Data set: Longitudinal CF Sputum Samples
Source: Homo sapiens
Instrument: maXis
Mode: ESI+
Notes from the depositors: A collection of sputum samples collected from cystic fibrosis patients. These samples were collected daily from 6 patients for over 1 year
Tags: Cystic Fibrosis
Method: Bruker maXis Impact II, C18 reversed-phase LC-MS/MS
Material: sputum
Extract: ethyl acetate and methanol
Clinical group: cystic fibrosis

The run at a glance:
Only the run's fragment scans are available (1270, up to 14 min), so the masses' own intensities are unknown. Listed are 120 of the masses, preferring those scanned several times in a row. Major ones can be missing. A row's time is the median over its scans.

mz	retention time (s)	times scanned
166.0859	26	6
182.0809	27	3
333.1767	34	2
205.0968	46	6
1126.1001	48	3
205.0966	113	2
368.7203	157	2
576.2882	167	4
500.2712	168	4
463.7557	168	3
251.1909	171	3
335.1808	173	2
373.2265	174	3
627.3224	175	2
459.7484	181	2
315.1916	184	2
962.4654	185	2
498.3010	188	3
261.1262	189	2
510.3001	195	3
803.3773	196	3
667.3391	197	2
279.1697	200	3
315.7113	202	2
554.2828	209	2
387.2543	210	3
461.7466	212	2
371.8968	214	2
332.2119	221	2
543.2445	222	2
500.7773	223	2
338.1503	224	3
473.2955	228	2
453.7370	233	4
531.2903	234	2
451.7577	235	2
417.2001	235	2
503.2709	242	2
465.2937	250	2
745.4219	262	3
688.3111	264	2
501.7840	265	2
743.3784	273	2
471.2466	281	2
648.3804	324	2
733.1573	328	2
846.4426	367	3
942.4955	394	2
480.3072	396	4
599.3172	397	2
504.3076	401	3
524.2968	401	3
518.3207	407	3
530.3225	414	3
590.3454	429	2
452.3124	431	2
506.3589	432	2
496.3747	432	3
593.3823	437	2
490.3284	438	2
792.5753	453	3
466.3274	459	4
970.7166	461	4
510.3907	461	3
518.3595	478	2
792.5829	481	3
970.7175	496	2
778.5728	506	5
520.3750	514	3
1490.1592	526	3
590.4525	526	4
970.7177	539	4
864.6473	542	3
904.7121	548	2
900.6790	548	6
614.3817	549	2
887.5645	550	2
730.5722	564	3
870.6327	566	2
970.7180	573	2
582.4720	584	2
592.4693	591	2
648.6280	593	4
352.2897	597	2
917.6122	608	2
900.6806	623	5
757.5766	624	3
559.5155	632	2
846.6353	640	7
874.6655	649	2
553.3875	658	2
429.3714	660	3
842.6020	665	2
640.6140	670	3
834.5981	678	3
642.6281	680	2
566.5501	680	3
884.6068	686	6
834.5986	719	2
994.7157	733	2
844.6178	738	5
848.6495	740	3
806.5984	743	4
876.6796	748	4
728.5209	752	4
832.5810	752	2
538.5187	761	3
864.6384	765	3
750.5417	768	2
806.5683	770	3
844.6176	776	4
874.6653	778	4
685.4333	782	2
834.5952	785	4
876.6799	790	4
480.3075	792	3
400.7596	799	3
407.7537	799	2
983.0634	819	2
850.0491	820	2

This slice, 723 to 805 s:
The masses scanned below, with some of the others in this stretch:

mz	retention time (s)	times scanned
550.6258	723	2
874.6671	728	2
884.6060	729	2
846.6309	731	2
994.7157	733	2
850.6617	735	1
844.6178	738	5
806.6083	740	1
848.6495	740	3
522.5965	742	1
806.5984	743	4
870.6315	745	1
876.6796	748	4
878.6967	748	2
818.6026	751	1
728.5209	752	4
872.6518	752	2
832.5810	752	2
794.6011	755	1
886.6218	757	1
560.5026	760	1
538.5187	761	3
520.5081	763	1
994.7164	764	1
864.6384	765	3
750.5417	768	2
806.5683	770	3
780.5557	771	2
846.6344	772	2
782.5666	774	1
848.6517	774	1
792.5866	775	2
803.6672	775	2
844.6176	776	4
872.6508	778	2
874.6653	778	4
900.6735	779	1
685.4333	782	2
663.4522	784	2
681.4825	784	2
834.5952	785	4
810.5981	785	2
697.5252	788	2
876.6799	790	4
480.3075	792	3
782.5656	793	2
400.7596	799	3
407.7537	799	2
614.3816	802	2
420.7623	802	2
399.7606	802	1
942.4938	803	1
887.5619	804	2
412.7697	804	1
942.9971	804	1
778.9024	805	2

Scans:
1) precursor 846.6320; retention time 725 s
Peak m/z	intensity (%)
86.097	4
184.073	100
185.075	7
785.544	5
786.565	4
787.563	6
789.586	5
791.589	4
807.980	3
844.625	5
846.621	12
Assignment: A weak lead: PC O-42:7, C50H88NO7P, [M+H]+. This scan alone may not settle the call.
Peak formulas, by exact mass:
- 184.073 = C5H15NO4P+
- 787.563 = C47H80O7P+ (loss of C3H9N)

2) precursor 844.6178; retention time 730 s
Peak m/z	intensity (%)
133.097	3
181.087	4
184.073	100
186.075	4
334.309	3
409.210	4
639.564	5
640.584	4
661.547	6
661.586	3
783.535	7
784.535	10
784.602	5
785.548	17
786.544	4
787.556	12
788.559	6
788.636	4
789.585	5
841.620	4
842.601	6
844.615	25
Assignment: Ion formula probably C48H88NNaO7P+.
Peak formulas, by exact mass:
- 787.556 = C45H81NaO7P+ (loss of C3H7N)
- 844.615 = precursor

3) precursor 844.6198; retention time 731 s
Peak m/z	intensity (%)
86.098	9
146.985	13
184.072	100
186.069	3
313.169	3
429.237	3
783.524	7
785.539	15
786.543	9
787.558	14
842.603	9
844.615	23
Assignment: Ion formula probably C48H88NNaO7P+.
Peak formulas, by exact mass:
- 787.558 = C45H81NaO7P+ (loss of C3H7N)
- 844.615 = precursor

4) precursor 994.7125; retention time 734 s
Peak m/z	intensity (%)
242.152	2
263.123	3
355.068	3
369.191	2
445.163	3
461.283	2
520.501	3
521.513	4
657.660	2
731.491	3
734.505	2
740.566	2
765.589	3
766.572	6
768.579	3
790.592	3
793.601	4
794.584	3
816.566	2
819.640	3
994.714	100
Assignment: Ion formula probably C54H101NNaO13+. This ion alone may not settle the call.
Peak formulas, by exact mass:
- 242.152 = C14H21NNaO+
- 369.191 = C19H29O7+
- 461.283 = C34H37O+
- 734.505 = C38H72NO12+
- 740.566 = C42H78NO9+
- 768.579 = C40H82NO12+
- 790.592 = C45H83NaO9+•
- 793.601 = C43H85O12+
- 994.714 = precursor

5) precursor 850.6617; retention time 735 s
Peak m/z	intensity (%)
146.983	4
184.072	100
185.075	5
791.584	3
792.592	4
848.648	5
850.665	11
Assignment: C50H93NO7P+; most likely C50H92NO7P as [M+H]+. No structure assigned.
Peak formulas, by exact mass:
- 184.072 = C5H15NO4P+
- 850.665 = precursor

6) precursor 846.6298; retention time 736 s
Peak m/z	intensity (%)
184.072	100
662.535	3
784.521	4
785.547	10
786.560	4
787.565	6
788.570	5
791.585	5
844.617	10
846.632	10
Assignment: Ion formula probably C48H90NNaO7P+. This scan alone may not settle the call.
Peak formulas, by exact mass:
- 846.632 = precursor

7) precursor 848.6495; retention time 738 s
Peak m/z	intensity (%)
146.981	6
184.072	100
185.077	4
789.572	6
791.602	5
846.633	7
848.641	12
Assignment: C50H91NO7P+; most likely C50H90NO7P as [M+H]+. No structure assigned. This scan alone may not settle the call.
Peak formulas, by exact mass:
- 184.072 = C5H15NO4P+
- 848.641 = precursor

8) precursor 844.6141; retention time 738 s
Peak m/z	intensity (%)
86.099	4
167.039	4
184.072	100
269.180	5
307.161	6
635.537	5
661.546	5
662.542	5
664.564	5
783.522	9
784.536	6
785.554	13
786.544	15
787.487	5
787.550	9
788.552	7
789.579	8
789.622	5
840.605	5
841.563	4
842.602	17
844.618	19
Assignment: Ion formula probably C48H88NNaO7P+. This ion alone may not settle the call.
Peak formulas, by exact mass:
- 788.552 = C44H80NNaO7P+ (loss of C4H8)
- 789.579 = C47H82O7P+
- 844.618 = precursor

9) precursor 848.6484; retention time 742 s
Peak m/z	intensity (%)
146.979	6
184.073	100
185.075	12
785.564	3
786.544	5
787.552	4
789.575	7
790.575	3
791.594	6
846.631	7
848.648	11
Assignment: A weak lead: PC O-42:6, C50H90NO7P, [M+H]+. This scan alone may not settle the call.
Peak formulas, by exact mass:
- 184.073 = C5H15NO4P+
- 789.575 = C47H82O7P+ (loss of C3H9N)
- 791.594 = C47H84O7P+ (loss of C3H7N)
- 848.648 = precursor

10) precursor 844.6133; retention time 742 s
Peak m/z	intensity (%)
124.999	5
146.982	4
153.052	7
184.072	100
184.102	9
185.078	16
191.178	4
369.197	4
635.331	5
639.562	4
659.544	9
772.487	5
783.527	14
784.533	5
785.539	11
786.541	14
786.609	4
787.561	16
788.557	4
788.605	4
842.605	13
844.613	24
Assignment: Ion formula probably C48H88NNaO7P+.
Peak formulas, by exact mass:
- 146.982 = C2H5NaO4P+
- 153.052 = C6H10NaO3+
- 786.541 = C44H78NNaO7P+ (loss of C4H10)
- 786.609 = C46H86NNaO5P+ (loss of C2H2O2)
- 787.561 = C45H81NaO7P+ (loss of C3H7N)
- 844.613 = precursor

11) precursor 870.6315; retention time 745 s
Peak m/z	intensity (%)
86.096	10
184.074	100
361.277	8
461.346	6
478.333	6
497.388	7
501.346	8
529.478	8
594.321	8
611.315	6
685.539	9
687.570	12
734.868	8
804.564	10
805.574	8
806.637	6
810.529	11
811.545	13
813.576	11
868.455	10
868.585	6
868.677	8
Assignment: Comes out with scan 9, and together they fit one molecule, C50H90NO7P, as [M+H]+ there and [M+Na]+ here. The ion is then C50H90NNaO7P+.
Peak formulas, by exact mass:
- 86.096 = C5H12N+
- 529.478 = C39H61+
- 687.570 = C47H75O3+
- 813.576 = C47H83NaO7P+ (loss of C3H7N)

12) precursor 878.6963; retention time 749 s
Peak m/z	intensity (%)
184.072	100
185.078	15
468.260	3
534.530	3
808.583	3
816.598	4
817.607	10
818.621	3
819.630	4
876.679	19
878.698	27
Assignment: Ion formula probably C52H97NO7P+. This scan alone may not settle the call.
Peak formulas, by exact mass:
- 184.072 = C5H15NO4P+
- 878.698 = precursor

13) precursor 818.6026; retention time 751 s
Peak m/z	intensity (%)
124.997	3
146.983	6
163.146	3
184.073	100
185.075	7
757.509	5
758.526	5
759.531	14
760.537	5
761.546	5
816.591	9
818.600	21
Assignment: C48H85NO7P+; most likely C48H84NO7P as [M+H]+. No structure assigned. This scan alone may not settle the call.
Peak formulas, by exact mass:
- 184.073 = C5H15NO4P+
- 759.531 = C45H76O7P+ (loss of C3H9N)
- 761.546 = C45H78O7P+ (loss of C3H7N)
- 818.600 = precursor

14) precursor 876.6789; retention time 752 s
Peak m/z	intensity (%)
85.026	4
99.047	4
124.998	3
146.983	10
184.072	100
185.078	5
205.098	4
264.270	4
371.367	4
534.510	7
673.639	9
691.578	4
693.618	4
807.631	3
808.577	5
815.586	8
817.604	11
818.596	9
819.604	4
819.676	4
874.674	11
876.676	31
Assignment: A weak lead: PC O-44:6, C52H94NO7P, [M+H]+. This scan alone may not settle the call.
Peak formulas, by exact mass:
- 146.983 = C4H4O4P+
- 184.072 = C5H15NO4P+
- 371.367 = C27H47+
- 876.676 = precursor

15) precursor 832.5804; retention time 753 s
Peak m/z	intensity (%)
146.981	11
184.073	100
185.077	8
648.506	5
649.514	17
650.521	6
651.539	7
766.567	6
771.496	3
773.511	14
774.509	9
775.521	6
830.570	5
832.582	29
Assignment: Ion formula probably C46H84NNaO8P+.
Peak formulas, by exact mass:
- 146.981 = C2H5NaO4P+
- 648.506 = C37H72NNaO4P+
- 650.521 = C37H74NNaO4P+
- 766.567 = C42H82NNaO7P+ (loss of C4H2O)
- 775.521 = C43H77NaO8P+ (loss of C3H7N)
- 832.582 = precursor

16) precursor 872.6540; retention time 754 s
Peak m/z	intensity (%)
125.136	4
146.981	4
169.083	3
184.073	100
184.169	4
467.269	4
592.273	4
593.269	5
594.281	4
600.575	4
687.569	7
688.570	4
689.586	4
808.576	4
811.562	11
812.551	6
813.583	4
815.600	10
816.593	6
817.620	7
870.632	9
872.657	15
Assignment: A weak lead: PC 44:6, C52H92NO8P, [M+H-H2O]+. This scan alone may not settle the call.
Peak formulas, by exact mass:
- 184.073 = C5H15NO4P+
- 467.269 = C29H40O3P+
- 872.657 = precursor

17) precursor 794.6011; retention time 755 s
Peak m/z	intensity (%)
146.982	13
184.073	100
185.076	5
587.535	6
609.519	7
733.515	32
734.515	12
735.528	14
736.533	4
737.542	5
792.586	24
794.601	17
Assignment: A weak lead: PC O-38:5, C46H84NO7P, [M+H]+. This scan alone may not settle the call.
Peak formulas, by exact mass:
- 184.073 = C5H15NO4P+
- 609.519 = C34H74O6P+
- 735.528 = C43H76O7P+ (loss of C3H9N)
- 794.601 = precursor

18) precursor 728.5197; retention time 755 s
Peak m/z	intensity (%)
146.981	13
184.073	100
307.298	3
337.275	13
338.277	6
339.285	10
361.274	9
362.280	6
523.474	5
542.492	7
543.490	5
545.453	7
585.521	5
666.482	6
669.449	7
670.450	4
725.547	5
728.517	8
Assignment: C40H75NO8P+; most likely C40H74NO8P as [M+H]+. No structure assigned. Class: Glycerophospholipids.
Peak formulas, by exact mass:
- 184.073 = C5H15NO4P+
- 337.275 = C24H35N+•
- 361.274 = C23H37O3+
- 362.280 = C19H41NO3P+
- 542.492 = C36H64NO2+
- 543.490 = C33H68O3P+
- 545.453 = C35H61O4+
- 585.521 = C39H69O3+
- 666.482 = C38H69NO6P+ (loss of C2H6O2)
- 669.449 = C37H66O8P+ (loss of C3H9N)
- 728.517 = precursor

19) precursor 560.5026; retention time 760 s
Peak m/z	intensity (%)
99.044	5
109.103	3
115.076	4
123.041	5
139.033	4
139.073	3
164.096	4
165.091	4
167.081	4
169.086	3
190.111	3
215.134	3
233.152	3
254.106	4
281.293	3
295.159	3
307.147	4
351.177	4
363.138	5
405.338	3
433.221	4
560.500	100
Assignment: Composition C34H67NNaO3+; not identified further. This ion alone may not settle the call.

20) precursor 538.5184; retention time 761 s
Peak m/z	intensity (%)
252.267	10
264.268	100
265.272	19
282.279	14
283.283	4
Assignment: Cer 18:1;O2/16:0, C34H67NO3, [M+H]+; ceramide by its class-specific fragments. Double-bond positions are not determined.
Peak formulas, by exact mass:
- 252.267 = C17H34N+
- 264.268 = C18H34N+
- 282.279 = C18H36NO+

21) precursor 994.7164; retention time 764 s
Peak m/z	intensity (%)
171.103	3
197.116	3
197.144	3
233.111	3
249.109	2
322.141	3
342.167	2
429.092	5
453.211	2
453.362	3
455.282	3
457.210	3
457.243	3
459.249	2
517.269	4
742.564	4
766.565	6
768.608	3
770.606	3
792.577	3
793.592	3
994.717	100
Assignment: Likely the lipid Hex2Cer 42:2;O2 (C54H101NO13, [M+Na]+). This ion alone may not settle the call.
Peak formulas, by exact mass:
- 171.103 = C12H13N+•
- 197.116 = C11H17O3+
- 249.109 = C12H18NaO4+
- 453.211 = C23H33O9+
- 455.282 = C31H37NO2+•
- 457.210 = C25H31NO7+•
- 457.243 = C23H37O9+
- 742.564 = C38H80NO12+
- 766.565 = C40H80NO12+
- 768.608 = C46H83NNaO6+
- 792.577 = C40H83NNaO12+
- 994.717 = precursor

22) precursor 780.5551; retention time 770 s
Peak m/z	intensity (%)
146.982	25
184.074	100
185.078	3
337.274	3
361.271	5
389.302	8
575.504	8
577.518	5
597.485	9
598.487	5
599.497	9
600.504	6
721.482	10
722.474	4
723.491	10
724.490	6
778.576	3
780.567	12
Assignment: C44H79NO8P+; most likely C44H78NO8P as [M+H]+. No structure assigned. Class: Glycerophospholipids. This scan alone may not settle the call.
Peak formulas, by exact mass:
- 184.074 = C5H15NO4P+
- 577.518 = C37H69O4+
- 724.490 = C40H71NO8P+ (loss of C4H8)

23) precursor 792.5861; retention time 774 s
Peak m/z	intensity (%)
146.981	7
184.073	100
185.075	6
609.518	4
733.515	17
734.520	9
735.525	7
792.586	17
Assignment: A weak lead: PC O-38:6, C46H82NO7P, [M+H]+. This scan alone may not settle the call.
Peak formulas, by exact mass:
- 184.073 = C5H15NO4P+
- 733.515 = C43H74O7P+ (loss of C3H9N)
- 792.586 = precursor

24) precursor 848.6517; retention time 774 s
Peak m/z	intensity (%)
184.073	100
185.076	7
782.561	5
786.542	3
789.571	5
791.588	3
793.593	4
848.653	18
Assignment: A weak lead: PC O-42:6, C50H90NO7P, [M+H]+. This scan alone may not settle the call.
Peak formulas, by exact mass:
- 184.073 = C5H15NO4P+
- 848.653 = precursor

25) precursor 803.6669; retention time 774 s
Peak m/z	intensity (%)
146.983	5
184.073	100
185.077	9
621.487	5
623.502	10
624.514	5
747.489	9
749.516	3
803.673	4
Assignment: A weak lead: PC O-38:1, C46H92NO7P, [M+H]+. What was isolated is the M+1 isotope of that ion.

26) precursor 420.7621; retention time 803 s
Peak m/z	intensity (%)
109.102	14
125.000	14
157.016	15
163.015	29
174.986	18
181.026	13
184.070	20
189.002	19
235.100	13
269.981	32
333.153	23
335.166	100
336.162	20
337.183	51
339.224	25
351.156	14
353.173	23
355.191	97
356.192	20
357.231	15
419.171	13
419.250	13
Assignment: Unassigned.

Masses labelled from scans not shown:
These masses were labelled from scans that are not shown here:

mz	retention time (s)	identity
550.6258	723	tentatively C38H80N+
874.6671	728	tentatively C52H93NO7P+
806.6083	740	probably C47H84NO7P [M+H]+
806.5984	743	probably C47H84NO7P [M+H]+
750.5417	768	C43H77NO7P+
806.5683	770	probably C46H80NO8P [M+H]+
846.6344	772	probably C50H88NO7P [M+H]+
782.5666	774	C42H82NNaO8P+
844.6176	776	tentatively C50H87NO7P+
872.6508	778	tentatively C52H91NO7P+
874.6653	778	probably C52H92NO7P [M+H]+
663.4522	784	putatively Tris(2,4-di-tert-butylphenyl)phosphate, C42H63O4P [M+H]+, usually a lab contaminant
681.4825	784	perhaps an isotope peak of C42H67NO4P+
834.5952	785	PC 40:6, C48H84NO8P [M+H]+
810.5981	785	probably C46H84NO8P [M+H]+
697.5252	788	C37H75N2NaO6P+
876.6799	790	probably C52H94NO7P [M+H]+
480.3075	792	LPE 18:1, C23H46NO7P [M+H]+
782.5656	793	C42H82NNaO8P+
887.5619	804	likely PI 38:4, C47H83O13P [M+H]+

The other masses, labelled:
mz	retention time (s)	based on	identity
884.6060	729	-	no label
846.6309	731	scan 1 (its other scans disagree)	tentatively PC O-42:7, C50H88NO7P [M+H]+
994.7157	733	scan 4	tentatively C54H101NNaO13+
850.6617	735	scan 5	probably C50H92NO7P [M+H]+
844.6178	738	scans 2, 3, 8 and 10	tentatively C48H88NNaO7P+
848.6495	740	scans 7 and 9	tentatively PC O-42:6, C50H90NO7P [M+H]+
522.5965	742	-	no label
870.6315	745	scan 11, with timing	probably [M+Na]+ of the molecule that gives 848.6495 (tentatively PC O-42:6)
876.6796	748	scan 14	tentatively PC O-44:6, C52H94NO7P [M+H]+
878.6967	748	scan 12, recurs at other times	tentatively C52H97NO7P+ (perhaps background, or a peak's tail)
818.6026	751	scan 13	probably C48H84NO7P [M+H]+
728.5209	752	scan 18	probably C40H74NO8P [M+H]+
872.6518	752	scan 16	tentatively PC 44:6, C52H92NO8P [M+H-H2O]+
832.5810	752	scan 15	tentatively C46H84NNaO8P+
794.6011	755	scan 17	tentatively PC O-38:5, C46H84NO7P [M+H]+
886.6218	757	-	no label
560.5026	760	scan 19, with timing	probably [M+Na]+ of the molecule that gives 538.5187 (Cer 18:1;O2/16:0)
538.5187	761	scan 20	Cer 18:1;O2/16:0, C34H67NO3 [M+H]+
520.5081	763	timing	probably [M+H-H2O]+ of the molecule that gives 538.5187 (Cer 18:1;O2/16:0)
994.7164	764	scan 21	likely Hex2Cer 42:2;O2, C54H101NO13 [M+Na]+
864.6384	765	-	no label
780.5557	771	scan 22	probably C44H78NO8P [M+H]+
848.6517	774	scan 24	tentatively PC O-42:6, C50H90NO7P [M+H]+
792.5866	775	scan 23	tentatively PC O-38:6, C46H82NO7P [M+H]+
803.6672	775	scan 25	perhaps an isotope peak of C46H93NO7P+
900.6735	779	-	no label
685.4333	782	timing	probably [M+Na]+ of the molecule that gives 663.4522 (putatively Tris(2,4-di-tert-butylphenyl)phosphate), usually a lab contaminant
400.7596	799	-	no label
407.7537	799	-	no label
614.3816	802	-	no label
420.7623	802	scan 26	no label
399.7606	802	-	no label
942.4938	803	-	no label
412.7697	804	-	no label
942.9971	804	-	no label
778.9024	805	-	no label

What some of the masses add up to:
- At 740 s, 2 masses probably come from one molecule, tentatively PC O-42:6 (C50H90NO7P): 848.6495 [M+H]+ and 870.6315 [M+Na]+.
- At 761 s, 3 masses probably come from one molecule, Cer 18:1;O2/16:0 (C34H67NO3): 538.5187 [M+H]+, 560.5026 [M+Na]+ and 520.5081 [M+H-H2O]+.
- At 784 s, 2 masses probably come from one molecule, putatively Tris(2,4-di-tert-butylphenyl)phosphate (C42H63O4P), usually a lab contaminant: 663.4522 [M+H]+ and 685.4333 [M+Na]+.